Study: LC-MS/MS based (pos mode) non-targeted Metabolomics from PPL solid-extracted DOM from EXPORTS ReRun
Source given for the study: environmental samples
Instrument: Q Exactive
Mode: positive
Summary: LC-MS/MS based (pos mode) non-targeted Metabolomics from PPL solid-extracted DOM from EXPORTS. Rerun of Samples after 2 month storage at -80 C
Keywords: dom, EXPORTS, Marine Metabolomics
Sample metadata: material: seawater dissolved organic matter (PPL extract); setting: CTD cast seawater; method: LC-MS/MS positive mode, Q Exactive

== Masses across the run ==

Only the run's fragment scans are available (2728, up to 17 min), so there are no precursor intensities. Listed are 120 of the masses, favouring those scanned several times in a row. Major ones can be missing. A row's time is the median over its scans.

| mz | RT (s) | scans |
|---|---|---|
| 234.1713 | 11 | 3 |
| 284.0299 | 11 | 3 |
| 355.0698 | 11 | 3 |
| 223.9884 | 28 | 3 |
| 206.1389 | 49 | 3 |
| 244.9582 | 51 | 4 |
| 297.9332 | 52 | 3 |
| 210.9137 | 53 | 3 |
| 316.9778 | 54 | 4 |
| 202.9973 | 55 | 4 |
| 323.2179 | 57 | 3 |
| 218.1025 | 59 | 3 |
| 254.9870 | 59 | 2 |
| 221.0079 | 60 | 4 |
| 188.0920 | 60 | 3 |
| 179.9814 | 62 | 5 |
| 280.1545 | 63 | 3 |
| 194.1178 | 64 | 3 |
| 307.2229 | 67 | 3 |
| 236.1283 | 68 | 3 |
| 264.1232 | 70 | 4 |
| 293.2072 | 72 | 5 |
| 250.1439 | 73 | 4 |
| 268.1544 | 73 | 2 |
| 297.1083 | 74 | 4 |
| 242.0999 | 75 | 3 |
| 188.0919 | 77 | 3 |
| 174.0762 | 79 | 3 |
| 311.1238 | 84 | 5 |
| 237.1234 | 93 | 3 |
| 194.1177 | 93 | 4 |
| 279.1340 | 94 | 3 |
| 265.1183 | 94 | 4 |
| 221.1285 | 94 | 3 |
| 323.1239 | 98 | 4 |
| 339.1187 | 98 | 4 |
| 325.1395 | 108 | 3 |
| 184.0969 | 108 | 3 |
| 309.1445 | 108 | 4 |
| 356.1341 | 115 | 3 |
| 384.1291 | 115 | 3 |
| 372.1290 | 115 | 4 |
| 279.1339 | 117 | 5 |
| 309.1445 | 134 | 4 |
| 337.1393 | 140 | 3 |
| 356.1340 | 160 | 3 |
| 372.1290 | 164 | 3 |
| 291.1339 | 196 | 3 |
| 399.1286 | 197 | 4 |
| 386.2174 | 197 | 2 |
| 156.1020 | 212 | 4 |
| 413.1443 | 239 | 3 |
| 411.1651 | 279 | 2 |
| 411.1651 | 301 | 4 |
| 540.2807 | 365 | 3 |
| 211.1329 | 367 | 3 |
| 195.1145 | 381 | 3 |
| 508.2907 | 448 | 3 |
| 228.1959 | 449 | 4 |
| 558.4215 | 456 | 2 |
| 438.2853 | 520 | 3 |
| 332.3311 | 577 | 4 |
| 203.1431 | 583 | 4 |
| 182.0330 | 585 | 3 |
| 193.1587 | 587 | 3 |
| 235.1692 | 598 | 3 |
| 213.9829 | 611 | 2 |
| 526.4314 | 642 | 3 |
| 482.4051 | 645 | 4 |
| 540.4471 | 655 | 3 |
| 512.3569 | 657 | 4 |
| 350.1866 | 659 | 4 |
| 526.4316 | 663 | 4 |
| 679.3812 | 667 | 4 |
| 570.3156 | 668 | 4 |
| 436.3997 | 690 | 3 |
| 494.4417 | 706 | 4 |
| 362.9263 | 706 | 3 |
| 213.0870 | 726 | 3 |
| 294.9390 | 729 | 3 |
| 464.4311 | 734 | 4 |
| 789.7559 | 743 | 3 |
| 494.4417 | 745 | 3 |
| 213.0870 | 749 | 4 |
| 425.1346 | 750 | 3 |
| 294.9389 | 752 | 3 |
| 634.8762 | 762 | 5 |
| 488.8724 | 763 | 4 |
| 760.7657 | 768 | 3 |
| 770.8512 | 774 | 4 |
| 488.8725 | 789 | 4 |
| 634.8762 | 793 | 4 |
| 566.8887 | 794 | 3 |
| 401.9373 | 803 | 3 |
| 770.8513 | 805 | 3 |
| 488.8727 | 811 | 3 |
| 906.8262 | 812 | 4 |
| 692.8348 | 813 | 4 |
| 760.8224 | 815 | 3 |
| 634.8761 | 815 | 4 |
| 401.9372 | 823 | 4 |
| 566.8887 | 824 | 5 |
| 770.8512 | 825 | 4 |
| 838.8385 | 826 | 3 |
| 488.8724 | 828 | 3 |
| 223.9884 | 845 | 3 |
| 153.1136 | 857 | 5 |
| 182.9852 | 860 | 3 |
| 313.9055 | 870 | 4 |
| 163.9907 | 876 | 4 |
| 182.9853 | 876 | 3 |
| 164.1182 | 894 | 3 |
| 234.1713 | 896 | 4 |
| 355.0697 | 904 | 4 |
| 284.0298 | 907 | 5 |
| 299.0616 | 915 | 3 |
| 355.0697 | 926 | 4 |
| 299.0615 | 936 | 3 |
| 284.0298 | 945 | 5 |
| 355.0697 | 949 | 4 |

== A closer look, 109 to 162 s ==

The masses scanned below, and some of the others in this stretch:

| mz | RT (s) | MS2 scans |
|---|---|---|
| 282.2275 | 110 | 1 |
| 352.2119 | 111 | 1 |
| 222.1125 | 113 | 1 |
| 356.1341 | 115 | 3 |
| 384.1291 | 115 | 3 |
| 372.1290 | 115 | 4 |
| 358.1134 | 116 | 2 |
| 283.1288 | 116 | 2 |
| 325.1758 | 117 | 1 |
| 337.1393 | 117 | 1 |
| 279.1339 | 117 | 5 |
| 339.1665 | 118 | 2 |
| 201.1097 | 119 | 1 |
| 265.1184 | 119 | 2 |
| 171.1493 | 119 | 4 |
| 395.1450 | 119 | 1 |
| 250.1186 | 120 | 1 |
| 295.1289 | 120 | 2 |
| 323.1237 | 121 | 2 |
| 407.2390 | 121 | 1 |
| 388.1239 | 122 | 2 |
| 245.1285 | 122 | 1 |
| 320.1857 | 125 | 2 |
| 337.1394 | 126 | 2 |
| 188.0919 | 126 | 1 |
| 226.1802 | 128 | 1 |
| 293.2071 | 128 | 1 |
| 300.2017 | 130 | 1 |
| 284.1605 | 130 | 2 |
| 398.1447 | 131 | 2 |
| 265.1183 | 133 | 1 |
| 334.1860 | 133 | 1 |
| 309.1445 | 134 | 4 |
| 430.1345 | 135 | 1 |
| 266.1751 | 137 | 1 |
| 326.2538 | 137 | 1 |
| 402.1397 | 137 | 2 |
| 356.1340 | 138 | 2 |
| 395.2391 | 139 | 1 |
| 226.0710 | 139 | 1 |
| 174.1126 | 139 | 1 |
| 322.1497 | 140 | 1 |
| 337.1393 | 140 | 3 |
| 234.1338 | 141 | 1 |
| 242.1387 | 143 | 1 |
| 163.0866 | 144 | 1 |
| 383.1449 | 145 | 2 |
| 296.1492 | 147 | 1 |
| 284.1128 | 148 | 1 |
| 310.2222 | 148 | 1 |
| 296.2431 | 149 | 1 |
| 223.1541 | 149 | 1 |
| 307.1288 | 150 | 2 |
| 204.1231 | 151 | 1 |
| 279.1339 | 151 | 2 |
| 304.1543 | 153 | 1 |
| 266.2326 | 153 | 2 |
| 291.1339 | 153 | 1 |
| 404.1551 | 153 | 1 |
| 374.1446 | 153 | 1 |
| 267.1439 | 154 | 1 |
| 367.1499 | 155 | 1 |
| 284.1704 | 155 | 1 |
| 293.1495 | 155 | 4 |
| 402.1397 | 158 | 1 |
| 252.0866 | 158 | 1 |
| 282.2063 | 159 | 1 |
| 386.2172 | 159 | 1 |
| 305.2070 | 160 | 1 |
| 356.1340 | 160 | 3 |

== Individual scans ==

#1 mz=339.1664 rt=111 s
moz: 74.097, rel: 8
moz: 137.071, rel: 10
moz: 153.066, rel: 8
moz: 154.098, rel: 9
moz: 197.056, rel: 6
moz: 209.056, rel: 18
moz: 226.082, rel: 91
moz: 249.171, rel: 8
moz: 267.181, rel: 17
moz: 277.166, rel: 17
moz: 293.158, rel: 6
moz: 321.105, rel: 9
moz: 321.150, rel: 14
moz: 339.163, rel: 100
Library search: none. Ranked ion formulas (unconfirmed): C15H23N4O5+ 0.38. Fragments with one fitting formula: 154.098 C7H12N3O+, 74.097 C4H12N+.

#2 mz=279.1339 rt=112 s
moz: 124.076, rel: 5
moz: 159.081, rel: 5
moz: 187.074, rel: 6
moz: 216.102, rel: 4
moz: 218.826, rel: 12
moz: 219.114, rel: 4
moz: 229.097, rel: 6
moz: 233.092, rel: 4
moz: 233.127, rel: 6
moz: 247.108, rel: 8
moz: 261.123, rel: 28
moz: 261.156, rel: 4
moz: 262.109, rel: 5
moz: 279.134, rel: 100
Ion formula probably C14H19N2O4+.

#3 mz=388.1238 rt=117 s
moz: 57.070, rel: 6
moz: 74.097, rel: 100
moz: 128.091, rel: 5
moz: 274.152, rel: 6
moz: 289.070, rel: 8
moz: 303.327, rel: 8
Ion formula probably C16H22NO10+. Another ion of the same compound would help confirm this. Estimated probability 0.84.
Fragment ions:
  m/z 74.097 C4H12N+
  m/z 57.070 C4H9+

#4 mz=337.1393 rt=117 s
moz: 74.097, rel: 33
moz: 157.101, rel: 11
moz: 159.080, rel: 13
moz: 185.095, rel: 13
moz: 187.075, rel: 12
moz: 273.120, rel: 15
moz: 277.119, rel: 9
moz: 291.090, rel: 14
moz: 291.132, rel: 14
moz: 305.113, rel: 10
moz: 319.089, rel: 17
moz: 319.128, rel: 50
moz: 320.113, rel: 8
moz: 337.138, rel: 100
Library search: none. No formula scored well. Losses from the precursor: NH3 to 320.113, CH4O to 305.113, C2H4O2 to 277.119. Fragments with one fitting formula: 74.097 C4H12N+.

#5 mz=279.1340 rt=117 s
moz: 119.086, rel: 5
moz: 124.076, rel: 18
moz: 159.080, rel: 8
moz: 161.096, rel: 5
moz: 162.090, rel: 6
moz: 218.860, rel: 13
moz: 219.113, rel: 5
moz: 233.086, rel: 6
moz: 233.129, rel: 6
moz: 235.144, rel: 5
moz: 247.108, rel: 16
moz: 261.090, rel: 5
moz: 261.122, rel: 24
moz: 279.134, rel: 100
The ion is C14H19N2O4+. Estimated probability 0.95.
Fragment ions:
  m/z 279.134 C14H19N2O4+ precursor
  m/z 247.108 C13H15N2O3+ (CH4O lost)
  m/z 235.144 C13H19N2O2+ (CO2 lost)
  m/z 233.129 C13H17N2O2+ (CH2O2 lost)
  m/z 219.113 C12H15N2O2+ (C2H4O2 lost)
  m/z 161.096 C11H13O+
  m/z 159.080 C11H11O+
  m/z 124.076 C7H10NO+
  m/z 119.086 C9H11+

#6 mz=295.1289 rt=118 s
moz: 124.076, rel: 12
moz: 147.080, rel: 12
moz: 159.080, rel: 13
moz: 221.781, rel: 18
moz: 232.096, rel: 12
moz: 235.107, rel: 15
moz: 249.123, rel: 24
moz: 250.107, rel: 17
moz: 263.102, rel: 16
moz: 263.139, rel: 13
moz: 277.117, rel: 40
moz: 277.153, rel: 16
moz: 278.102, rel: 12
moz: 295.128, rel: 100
Ion formula probably C14H19N2O5+.

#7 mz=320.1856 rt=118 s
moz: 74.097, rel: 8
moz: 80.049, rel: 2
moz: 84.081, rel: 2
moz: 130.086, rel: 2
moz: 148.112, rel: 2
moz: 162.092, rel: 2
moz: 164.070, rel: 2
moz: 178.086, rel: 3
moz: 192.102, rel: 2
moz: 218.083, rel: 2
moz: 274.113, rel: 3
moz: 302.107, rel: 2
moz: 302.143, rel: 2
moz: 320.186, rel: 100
C18H26NO4+; most likely C18H25NO4 as [M+H]+. No structure assigned. Estimated probability 0.81.
Fragment ions:
  m/z 320.186 C18H26NO4+ precursor
  m/z 192.102 C11H14NO2+
  m/z 178.086 C10H12NO2+
  m/z 164.070 C9H10NO2+
  m/z 162.092 C10H12NO+
  m/z 148.112 C10H14N+
  m/z 130.086 C6H12NO2+
  m/z 84.081 C5H10N+
  m/z 80.049 C5H6N+
  m/z 74.097 C4H12N+

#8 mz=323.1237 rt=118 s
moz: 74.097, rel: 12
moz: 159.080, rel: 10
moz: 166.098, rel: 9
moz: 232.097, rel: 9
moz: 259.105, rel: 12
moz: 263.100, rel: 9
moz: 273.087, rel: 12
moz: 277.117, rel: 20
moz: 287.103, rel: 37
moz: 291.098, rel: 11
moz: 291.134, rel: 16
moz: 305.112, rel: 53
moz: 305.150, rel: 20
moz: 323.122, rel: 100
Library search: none. No formula scored well. Losses from the precursor: CH4O to 291.098, 2 H2O to 287.103. Fragments with one fitting formula: 166.098 C8H12N3O+, 74.097 C4H12N+.

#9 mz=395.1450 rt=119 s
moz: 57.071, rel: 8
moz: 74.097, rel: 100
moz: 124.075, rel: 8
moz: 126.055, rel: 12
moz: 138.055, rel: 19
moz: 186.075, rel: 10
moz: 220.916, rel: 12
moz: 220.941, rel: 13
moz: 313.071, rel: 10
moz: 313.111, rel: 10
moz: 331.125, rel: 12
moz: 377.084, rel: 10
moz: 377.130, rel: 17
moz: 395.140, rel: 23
Ion formula probably C18H23N2O8+. Estimated probability 0.52.
Fragment ions:
  m/z 313.071 C17H13O6+
  m/z 138.055 C7H8NO2+
  m/z 126.055 C6H8NO2+
  m/z 124.075 C7H10NO+
  m/z 74.097 C4H12N+
  m/z 57.071 C4H9+
Ranked candidates for C18H22N2O8 [M+H]+:
  0.05 CC(=O)NC1C(OCCN2C(=O)c3ccccc3C2=O)OC(CO)C(O)C1O
  0.04 COC(=O)C1(OC2OC(CO)C(O)C(O)C2NC(C)=O)C=Nc2ccccc21
  0.03 O=C(CCCN1C(=O)c2ccccc2C1=O)NC1C(O)OC(CO)C(O)C1O
  0.88 other

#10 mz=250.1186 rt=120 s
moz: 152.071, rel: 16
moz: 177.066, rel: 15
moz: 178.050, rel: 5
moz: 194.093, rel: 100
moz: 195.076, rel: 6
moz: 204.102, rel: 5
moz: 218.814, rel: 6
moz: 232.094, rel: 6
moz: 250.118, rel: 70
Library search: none. Ranked ion formulas (unconfirmed): C12H16N3O3+ 0.71. Under C12H16N3O3+: assigned product ions: 195.076 C9H11N2O3+, 194.093 C9H12N3O2+, 178.050 C9H8NO3+, 177.066 C9H9N2O2+, 152.071 C8H10NO2+.

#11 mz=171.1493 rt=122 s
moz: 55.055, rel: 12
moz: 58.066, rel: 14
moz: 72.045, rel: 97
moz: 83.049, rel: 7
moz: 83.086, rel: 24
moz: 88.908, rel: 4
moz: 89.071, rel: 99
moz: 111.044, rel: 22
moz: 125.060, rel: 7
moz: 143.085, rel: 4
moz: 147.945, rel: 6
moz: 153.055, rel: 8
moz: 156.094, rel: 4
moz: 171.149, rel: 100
C9H19N2O+; most likely C9H18N2O as [M+H]+. No structure assigned. Estimated probability 0.86.
Fragment ions:
  m/z 171.149 C9H19N2O+ precursor
  m/z 89.071 C3H9N2O+ (C6H10 lost)
  m/z 83.086 C6H11+ (C3H8N2O lost)
  m/z 83.049 C5H7O+ (C4H12N2 lost)
  m/z 72.045 C3H6NO+ (C6H13N lost)
  m/z 58.066 C3H8N+
  m/z 55.055 C4H7+
Ranked candidates for C9H18N2O [M+H]+:
  0.13 3-Cyclohexyl-1,1-dimethylurea, CN(C)C(=O)NC1CCCCC1
  0.87 other

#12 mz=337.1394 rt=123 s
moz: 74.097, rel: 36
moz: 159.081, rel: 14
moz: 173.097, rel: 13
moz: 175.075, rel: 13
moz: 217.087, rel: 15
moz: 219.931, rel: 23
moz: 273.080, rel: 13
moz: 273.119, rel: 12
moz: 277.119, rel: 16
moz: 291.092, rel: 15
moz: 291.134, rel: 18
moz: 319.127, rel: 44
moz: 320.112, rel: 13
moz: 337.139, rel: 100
Ion formula probably C16H21N2O6+. A better scan would help confirm this. Estimated probability 0.83.
Fragment ions:
  m/z 337.139 C16H21N2O6+ precursor
  m/z 291.134 C15H19N2O4+ (CH2O2 lost)
  m/z 277.119 C14H17N2O4+ (C2H4O2 lost)
  m/z 217.087 C13H13O3+
  m/z 173.097 C12H13O+
  m/z 159.081 C11H11O+
  m/z 74.097 C4H12N+

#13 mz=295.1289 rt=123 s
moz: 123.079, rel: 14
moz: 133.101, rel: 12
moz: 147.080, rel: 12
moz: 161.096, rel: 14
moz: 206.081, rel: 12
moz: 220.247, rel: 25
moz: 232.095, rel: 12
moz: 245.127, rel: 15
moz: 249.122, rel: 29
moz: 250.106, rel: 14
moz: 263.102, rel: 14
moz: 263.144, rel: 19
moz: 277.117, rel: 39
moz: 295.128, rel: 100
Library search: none. No formula scored well.

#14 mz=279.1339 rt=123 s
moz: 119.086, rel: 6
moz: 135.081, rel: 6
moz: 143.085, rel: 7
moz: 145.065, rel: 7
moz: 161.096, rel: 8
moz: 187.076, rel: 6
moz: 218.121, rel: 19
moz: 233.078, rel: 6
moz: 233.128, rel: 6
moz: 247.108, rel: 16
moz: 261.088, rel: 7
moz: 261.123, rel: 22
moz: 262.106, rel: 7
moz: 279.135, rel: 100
C14H19N2O4+; most likely C14H18N2O4 as [M+H]+. No structure assigned. A better scan would help confirm this. Estimated probability 0.75.
Fragment ions:
  m/z 279.135 C14H19N2O4+ precursor
  m/z 247.108 C13H15N2O3+ (CH4O lost)
  m/z 187.076 C12H11O2+ (C2H8N2O2 lost)
  m/z 161.096 C11H13O+
  m/z 145.065 C10H9O+
  m/z 143.085 C11H11+
  m/z 135.081 C9H11O+
  m/z 119.086 C9H11+
Ranked candidates for C14H18N2O4 [M+H]+:
  0.10 alpha-ribazole, Cc1cc2ncn(C3OC(CO)C(O)C3O)c2cc1C
  0.90 other

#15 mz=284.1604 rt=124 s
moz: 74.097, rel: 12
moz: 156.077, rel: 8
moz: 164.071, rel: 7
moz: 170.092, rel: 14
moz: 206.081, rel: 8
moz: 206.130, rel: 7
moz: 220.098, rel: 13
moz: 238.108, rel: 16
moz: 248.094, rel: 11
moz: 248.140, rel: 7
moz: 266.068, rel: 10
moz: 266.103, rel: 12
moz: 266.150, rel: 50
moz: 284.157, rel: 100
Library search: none. Ranked ion formulas (unconfirmed): C13H22N3O4+ 0.92. Top candidate: [M+H]+ of C13H21N3O4. Under C13H22N3O4+: peaks explained: 266.150 C13H20N3O3+, 248.140 C13H18N3O2+, 238.108 C12H16NO4+, 220.098 C12H14NO3+, 206.081 C11H12NO3+, 170.092 C7H12N3O2+, 164.071 C9H10NO2+, 156.077 C6H10N3O2+, 74.097 C4H12N+. Losses from the precursor: H2O to 266.150, 2 H2O to 248.140.

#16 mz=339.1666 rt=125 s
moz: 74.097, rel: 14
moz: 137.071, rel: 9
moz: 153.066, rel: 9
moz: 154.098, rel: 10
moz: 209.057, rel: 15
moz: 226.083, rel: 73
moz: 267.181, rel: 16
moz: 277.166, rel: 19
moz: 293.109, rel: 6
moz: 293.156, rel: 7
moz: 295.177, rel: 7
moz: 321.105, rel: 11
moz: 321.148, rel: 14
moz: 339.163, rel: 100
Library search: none. Ranked ion formulas (unconfirmed): C15H23N4O5+ 0.13. Fragments with one fitting formula: 154.098 C7H12N3O+, 153.066 C7H9N2O2+, 137.071 C7H9N2O+, 74.097 C4H12N+.

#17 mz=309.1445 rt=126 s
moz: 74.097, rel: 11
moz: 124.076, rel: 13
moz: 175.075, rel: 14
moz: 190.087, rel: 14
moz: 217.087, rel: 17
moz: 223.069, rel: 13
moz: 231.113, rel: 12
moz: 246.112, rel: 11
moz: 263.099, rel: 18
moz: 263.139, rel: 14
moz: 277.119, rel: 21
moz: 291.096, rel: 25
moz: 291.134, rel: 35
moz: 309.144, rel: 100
C15H21N2O5+; most likely C15H20N2O5 as [M+H]+. No structure assigned. Estimated probability 0.81.
Fragment ions:
  m/z 309.144 C15H21N2O5+ precursor
  m/z 291.134 C15H19N2O4+ (H2O lost)
  m/z 277.119 C14H17N2O4+ (CH4O lost)
  m/z 246.112 C14H16NO3+ (CH5NO2 lost)
  m/z 231.113 C13H15N2O2+ (C2H6O3 lost)
  m/z 217.087 C13H13O3+ (C2H8N2O2 lost)
  m/z 190.087 C11H12NO2+
  m/z 175.075 C11H11O2+
  m/z 124.076 C7H10NO+
  m/z 74.097 C4H12N+

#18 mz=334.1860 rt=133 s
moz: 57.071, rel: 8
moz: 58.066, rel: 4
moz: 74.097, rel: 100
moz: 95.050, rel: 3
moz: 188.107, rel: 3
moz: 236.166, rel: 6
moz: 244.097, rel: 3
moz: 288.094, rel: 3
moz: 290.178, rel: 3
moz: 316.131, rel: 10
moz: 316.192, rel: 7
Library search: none. Ranked ion formulas (unconfirmed): C15H28NO7+ 0.53. Under C15H28NO7+: assigned ions: 236.166 C14H22NO2+, 57.071 C4H9+.

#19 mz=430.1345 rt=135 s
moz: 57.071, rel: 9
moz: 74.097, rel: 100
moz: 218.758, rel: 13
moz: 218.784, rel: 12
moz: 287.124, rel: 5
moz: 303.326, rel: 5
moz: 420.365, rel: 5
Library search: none. Ranked ion formulas (unconfirmed): C18H24NO11+ 0.16. Fragments with one fitting formula: 74.097 C4H12N+.

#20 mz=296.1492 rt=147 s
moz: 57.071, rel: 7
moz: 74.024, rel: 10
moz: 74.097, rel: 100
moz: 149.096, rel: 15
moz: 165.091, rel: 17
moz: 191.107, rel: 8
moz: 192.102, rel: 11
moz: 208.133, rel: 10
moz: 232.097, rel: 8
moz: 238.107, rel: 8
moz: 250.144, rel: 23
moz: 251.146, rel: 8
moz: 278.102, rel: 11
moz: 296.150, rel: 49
C15H22NO5+; most likely C15H21NO5 as [M+H]+. No structure assigned. Estimated probability 0.92.
Fragment ions:
  m/z 296.150 C15H22NO5+ precursor
  m/z 250.144 C14H20NO3+ (CH2O2 lost)
  m/z 238.107 C12H16NO4+ (C3H6O lost)
  m/z 232.097 C13H14NO3+
  m/z 208.133 C12H18NO2+ (C3H4O3 lost)
  m/z 192.102 C11H14NO2+
  m/z 191.107 C12H15O2+
  m/z 165.091 C10H13O2+
  m/z 149.096 C10H13O+
  m/z 74.097 C4H12N+
  m/z 74.024 C2H4NO2+
  m/z 57.071 C4H9+

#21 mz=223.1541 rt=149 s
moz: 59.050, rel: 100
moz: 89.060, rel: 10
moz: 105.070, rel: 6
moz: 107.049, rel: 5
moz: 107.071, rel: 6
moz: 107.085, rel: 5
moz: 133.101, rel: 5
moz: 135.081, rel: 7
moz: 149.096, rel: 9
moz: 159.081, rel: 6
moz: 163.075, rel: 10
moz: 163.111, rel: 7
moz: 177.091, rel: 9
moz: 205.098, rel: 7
C10H23O5+; most likely C10H22O5 as [M+H]+. No structure assigned. Estimated probability 0.96.
Fragment ions:
  m/z 135.081 C9H11O+
  m/z 133.101 C10H13+
  m/z 107.085 C8H11+
  m/z 107.071 C4H11O3+
  m/z 107.049 C7H7O+
  m/z 105.070 C8H9+
  m/z 89.060 C4H9O2+
  m/z 59.050 C3H7O+

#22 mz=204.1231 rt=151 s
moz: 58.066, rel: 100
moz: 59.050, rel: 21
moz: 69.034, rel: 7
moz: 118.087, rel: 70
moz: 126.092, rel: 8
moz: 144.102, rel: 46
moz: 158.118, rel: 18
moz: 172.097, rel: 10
The ion is C9H18NO4+. Estimated probability 1.00. Likely class: Carboxylic acids and derivatives.
Fragment ions:
  m/z 172.097 C8H14NO3+ (CH4O lost)
  m/z 158.118 C8H16NO2+ (CH2O2 lost)
  m/z 144.102 C7H14NO2+ (C2H4O2 lost)
  m/z 126.092 C7H12NO+ (C2H6O3 lost)
  m/z 118.087 C5H12NO2+ (C4H6O2 lost)
  m/z 69.034 C4H5O+
  m/z 59.050 C3H7O+
  m/z 58.066 C3H8N+

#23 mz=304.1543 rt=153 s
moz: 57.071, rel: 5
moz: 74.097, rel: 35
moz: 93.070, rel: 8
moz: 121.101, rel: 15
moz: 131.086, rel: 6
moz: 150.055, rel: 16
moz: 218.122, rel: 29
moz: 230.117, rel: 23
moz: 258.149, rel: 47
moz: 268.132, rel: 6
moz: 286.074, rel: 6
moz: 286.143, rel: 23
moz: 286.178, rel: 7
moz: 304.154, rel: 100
C17H22NO4+; most likely C17H21NO4 as [M+H]+. No structure assigned. Estimated probability 0.93.
Fragment ions:
  m/z 304.154 C17H22NO4+ precursor
  m/z 258.149 C16H20NO2+ (CH2O2 lost)
  m/z 230.117 C14H16NO2+ (C3H6O2 lost)
  m/z 150.055 C8H8NO2+
  m/z 131.086 C10H11+
  m/z 121.101 C9H13+
  m/z 93.070 C7H9+
  m/z 74.097 C4H12N+
  m/z 57.071 C4H9+

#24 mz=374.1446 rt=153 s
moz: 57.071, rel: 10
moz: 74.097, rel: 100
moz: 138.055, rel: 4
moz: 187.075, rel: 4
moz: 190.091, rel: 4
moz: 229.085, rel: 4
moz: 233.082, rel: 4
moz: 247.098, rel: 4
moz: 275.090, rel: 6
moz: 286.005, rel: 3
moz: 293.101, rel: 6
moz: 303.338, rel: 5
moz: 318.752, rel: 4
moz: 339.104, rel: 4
The ion is C16H24NO9+. Another ion of the same compound would help confirm this. Estimated probability 0.96.
Fragment ions:
  m/z 233.082 C13H13O4+
  m/z 74.097 C4H12N+
  m/z 57.071 C4H9+

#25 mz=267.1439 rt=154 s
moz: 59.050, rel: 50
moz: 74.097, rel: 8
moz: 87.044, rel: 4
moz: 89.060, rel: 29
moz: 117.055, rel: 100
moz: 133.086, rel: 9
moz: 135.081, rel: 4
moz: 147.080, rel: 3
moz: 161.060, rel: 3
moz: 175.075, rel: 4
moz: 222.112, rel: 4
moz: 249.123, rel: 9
C11H23O7+; most likely C11H22O7 as [M+H]+. No structure assigned. Estimated probability 0.99. Likely class: Carboxylic acids and derivatives.
Fragment ions:
  m/z 133.086 C6H13O3+
  m/z 117.055 C5H9O3+
  m/z 89.060 C4H9O2+
  m/z 59.050 C3H7O+

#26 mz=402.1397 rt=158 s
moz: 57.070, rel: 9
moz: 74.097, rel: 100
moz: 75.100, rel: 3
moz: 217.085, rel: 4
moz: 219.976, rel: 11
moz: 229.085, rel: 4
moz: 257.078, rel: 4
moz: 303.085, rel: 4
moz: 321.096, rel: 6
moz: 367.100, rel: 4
Ion formula probably C17H24NO10+. Another ion of the same compound would help confirm this. Estimated probability 0.77.
Fragment ions:
  m/z 57.070 C4H9+

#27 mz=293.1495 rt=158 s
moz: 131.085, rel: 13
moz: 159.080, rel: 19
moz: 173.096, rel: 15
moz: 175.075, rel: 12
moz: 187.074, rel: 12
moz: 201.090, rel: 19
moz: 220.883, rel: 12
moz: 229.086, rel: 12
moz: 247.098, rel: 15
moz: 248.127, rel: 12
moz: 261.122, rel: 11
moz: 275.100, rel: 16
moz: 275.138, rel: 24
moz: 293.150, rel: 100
Ion formula probably C15H21N2O4+. Estimated probability 0.79.
Fragment ions:
  m/z 293.150 C15H21N2O4+ precursor
  m/z 247.098 C14H15O4+ (CH6N2 lost)
  m/z 229.086 C14H13O3+
  m/z 175.075 C11H11O2+
  m/z 173.096 C12H13O+
  m/z 159.080 C11H11O+
  m/z 131.085 C10H11+

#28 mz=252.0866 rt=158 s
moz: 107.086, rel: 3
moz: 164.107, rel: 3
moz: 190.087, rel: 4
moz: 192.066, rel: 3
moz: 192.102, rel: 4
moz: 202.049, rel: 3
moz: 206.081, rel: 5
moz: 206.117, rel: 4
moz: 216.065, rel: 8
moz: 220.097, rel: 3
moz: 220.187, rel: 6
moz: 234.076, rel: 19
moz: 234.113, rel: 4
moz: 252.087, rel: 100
The ion is C12H14NO5+. Estimated probability 1.00.
Fragment ions:
  m/z 252.087 C12H14NO5+ precursor
  m/z 234.076 C12H12NO4+ (H2O lost)
  m/z 216.065 C12H10NO3+ (2 H2O lost)
  m/z 206.081 C11H12NO3+ (CH2O2 lost)
  m/z 192.066 C10H10NO3+ (C2H4O2 lost)
  m/z 190.087 C11H12NO2+ (CH2O3 lost)
  m/z 164.107 C10H14NO+ (C2O4 lost)
  m/z 107.086 C8H11+

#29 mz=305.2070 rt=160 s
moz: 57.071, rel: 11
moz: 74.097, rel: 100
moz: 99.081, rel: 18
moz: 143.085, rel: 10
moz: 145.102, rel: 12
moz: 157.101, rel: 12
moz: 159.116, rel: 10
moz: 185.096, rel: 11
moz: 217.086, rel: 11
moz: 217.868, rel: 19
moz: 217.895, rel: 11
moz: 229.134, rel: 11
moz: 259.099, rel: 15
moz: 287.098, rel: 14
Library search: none. No formula scored well. Fragments with one fitting formula: 145.102 C11H13+, 99.081 C6H11O+, 74.097 C4H12N+.

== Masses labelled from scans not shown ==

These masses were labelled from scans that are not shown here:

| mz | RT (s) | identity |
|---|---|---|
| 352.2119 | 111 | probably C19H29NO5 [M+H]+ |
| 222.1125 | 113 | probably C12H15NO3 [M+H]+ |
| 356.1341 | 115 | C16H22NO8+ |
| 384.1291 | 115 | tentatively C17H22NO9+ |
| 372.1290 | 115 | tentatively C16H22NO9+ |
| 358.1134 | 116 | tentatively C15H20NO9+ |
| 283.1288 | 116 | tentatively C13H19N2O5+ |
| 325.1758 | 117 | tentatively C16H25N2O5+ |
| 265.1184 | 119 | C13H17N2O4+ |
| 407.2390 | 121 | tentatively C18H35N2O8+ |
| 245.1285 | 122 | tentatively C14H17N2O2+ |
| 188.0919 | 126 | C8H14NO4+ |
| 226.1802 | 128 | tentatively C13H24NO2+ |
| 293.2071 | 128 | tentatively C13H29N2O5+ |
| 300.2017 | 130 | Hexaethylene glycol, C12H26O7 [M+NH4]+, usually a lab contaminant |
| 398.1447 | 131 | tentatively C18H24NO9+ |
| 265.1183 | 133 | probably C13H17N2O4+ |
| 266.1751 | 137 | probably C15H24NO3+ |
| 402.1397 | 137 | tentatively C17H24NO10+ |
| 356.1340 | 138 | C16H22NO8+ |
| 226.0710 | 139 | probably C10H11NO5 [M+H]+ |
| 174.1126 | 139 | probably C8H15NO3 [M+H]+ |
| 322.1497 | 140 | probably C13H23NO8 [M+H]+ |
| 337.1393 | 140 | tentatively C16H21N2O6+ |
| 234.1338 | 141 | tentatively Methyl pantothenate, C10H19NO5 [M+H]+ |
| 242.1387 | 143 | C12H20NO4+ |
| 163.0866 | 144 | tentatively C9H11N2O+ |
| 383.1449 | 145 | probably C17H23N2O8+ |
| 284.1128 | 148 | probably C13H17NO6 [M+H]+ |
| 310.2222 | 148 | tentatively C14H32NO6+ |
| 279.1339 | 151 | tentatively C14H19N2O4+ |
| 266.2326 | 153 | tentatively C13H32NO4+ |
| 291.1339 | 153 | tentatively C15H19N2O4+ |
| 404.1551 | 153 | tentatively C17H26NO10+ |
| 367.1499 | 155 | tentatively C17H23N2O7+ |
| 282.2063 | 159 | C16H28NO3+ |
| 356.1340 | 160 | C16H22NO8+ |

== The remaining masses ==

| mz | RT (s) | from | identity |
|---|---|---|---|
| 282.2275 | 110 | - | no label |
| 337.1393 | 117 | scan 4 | no label |
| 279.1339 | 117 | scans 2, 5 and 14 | probably C14H18N2O4 [M+H]+ |
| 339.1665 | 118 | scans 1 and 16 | no label |
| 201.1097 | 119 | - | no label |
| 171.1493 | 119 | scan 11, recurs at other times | probably C9H18N2O [M+H]+ (perhaps background, or a peak's tail) |
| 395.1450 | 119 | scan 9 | tentatively C18H23N2O8+ |
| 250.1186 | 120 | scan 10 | no label |
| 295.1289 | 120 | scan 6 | tentatively C14H19N2O5+ |
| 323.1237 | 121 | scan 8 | no label |
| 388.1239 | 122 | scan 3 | tentatively C16H22NO10+ |
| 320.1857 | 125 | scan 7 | probably C18H25NO4 [M+H]+ |
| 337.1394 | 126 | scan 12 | tentatively C16H21N2O6+ |
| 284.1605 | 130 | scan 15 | no label |
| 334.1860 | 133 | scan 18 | no label |
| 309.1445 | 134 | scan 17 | probably C15H20N2O5 [M+H]+ |
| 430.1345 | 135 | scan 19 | no label |
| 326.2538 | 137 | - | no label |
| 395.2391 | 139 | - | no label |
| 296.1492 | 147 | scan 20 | probably C15H21NO5 [M+H]+ |
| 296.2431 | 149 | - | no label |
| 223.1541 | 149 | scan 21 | probably C10H22O5 [M+H]+ |
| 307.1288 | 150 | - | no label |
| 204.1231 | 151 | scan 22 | C9H18NO4+ |
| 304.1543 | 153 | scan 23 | probably C17H21NO4 [M+H]+ |
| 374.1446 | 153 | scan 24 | probably C16H24NO9+ |
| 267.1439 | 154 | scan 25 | probably C11H22O7 [M+H]+ |
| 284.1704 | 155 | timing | probably [M+NH4]+ of the molecule that gives 267.1439 (C11H22O7) |
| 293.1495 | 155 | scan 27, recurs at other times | tentatively C15H21N2O4+ (perhaps background, or a peak's tail) |
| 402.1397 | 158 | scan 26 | tentatively C17H24NO10+ |
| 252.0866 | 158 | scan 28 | C12H14NO5+ |
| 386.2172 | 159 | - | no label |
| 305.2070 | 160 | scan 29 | no label |

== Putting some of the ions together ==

- At 154 s, 2 masses probably come from one molecule, C11H22O7: 267.1439 [M+H]+ and 284.1704 [M+NH4]+.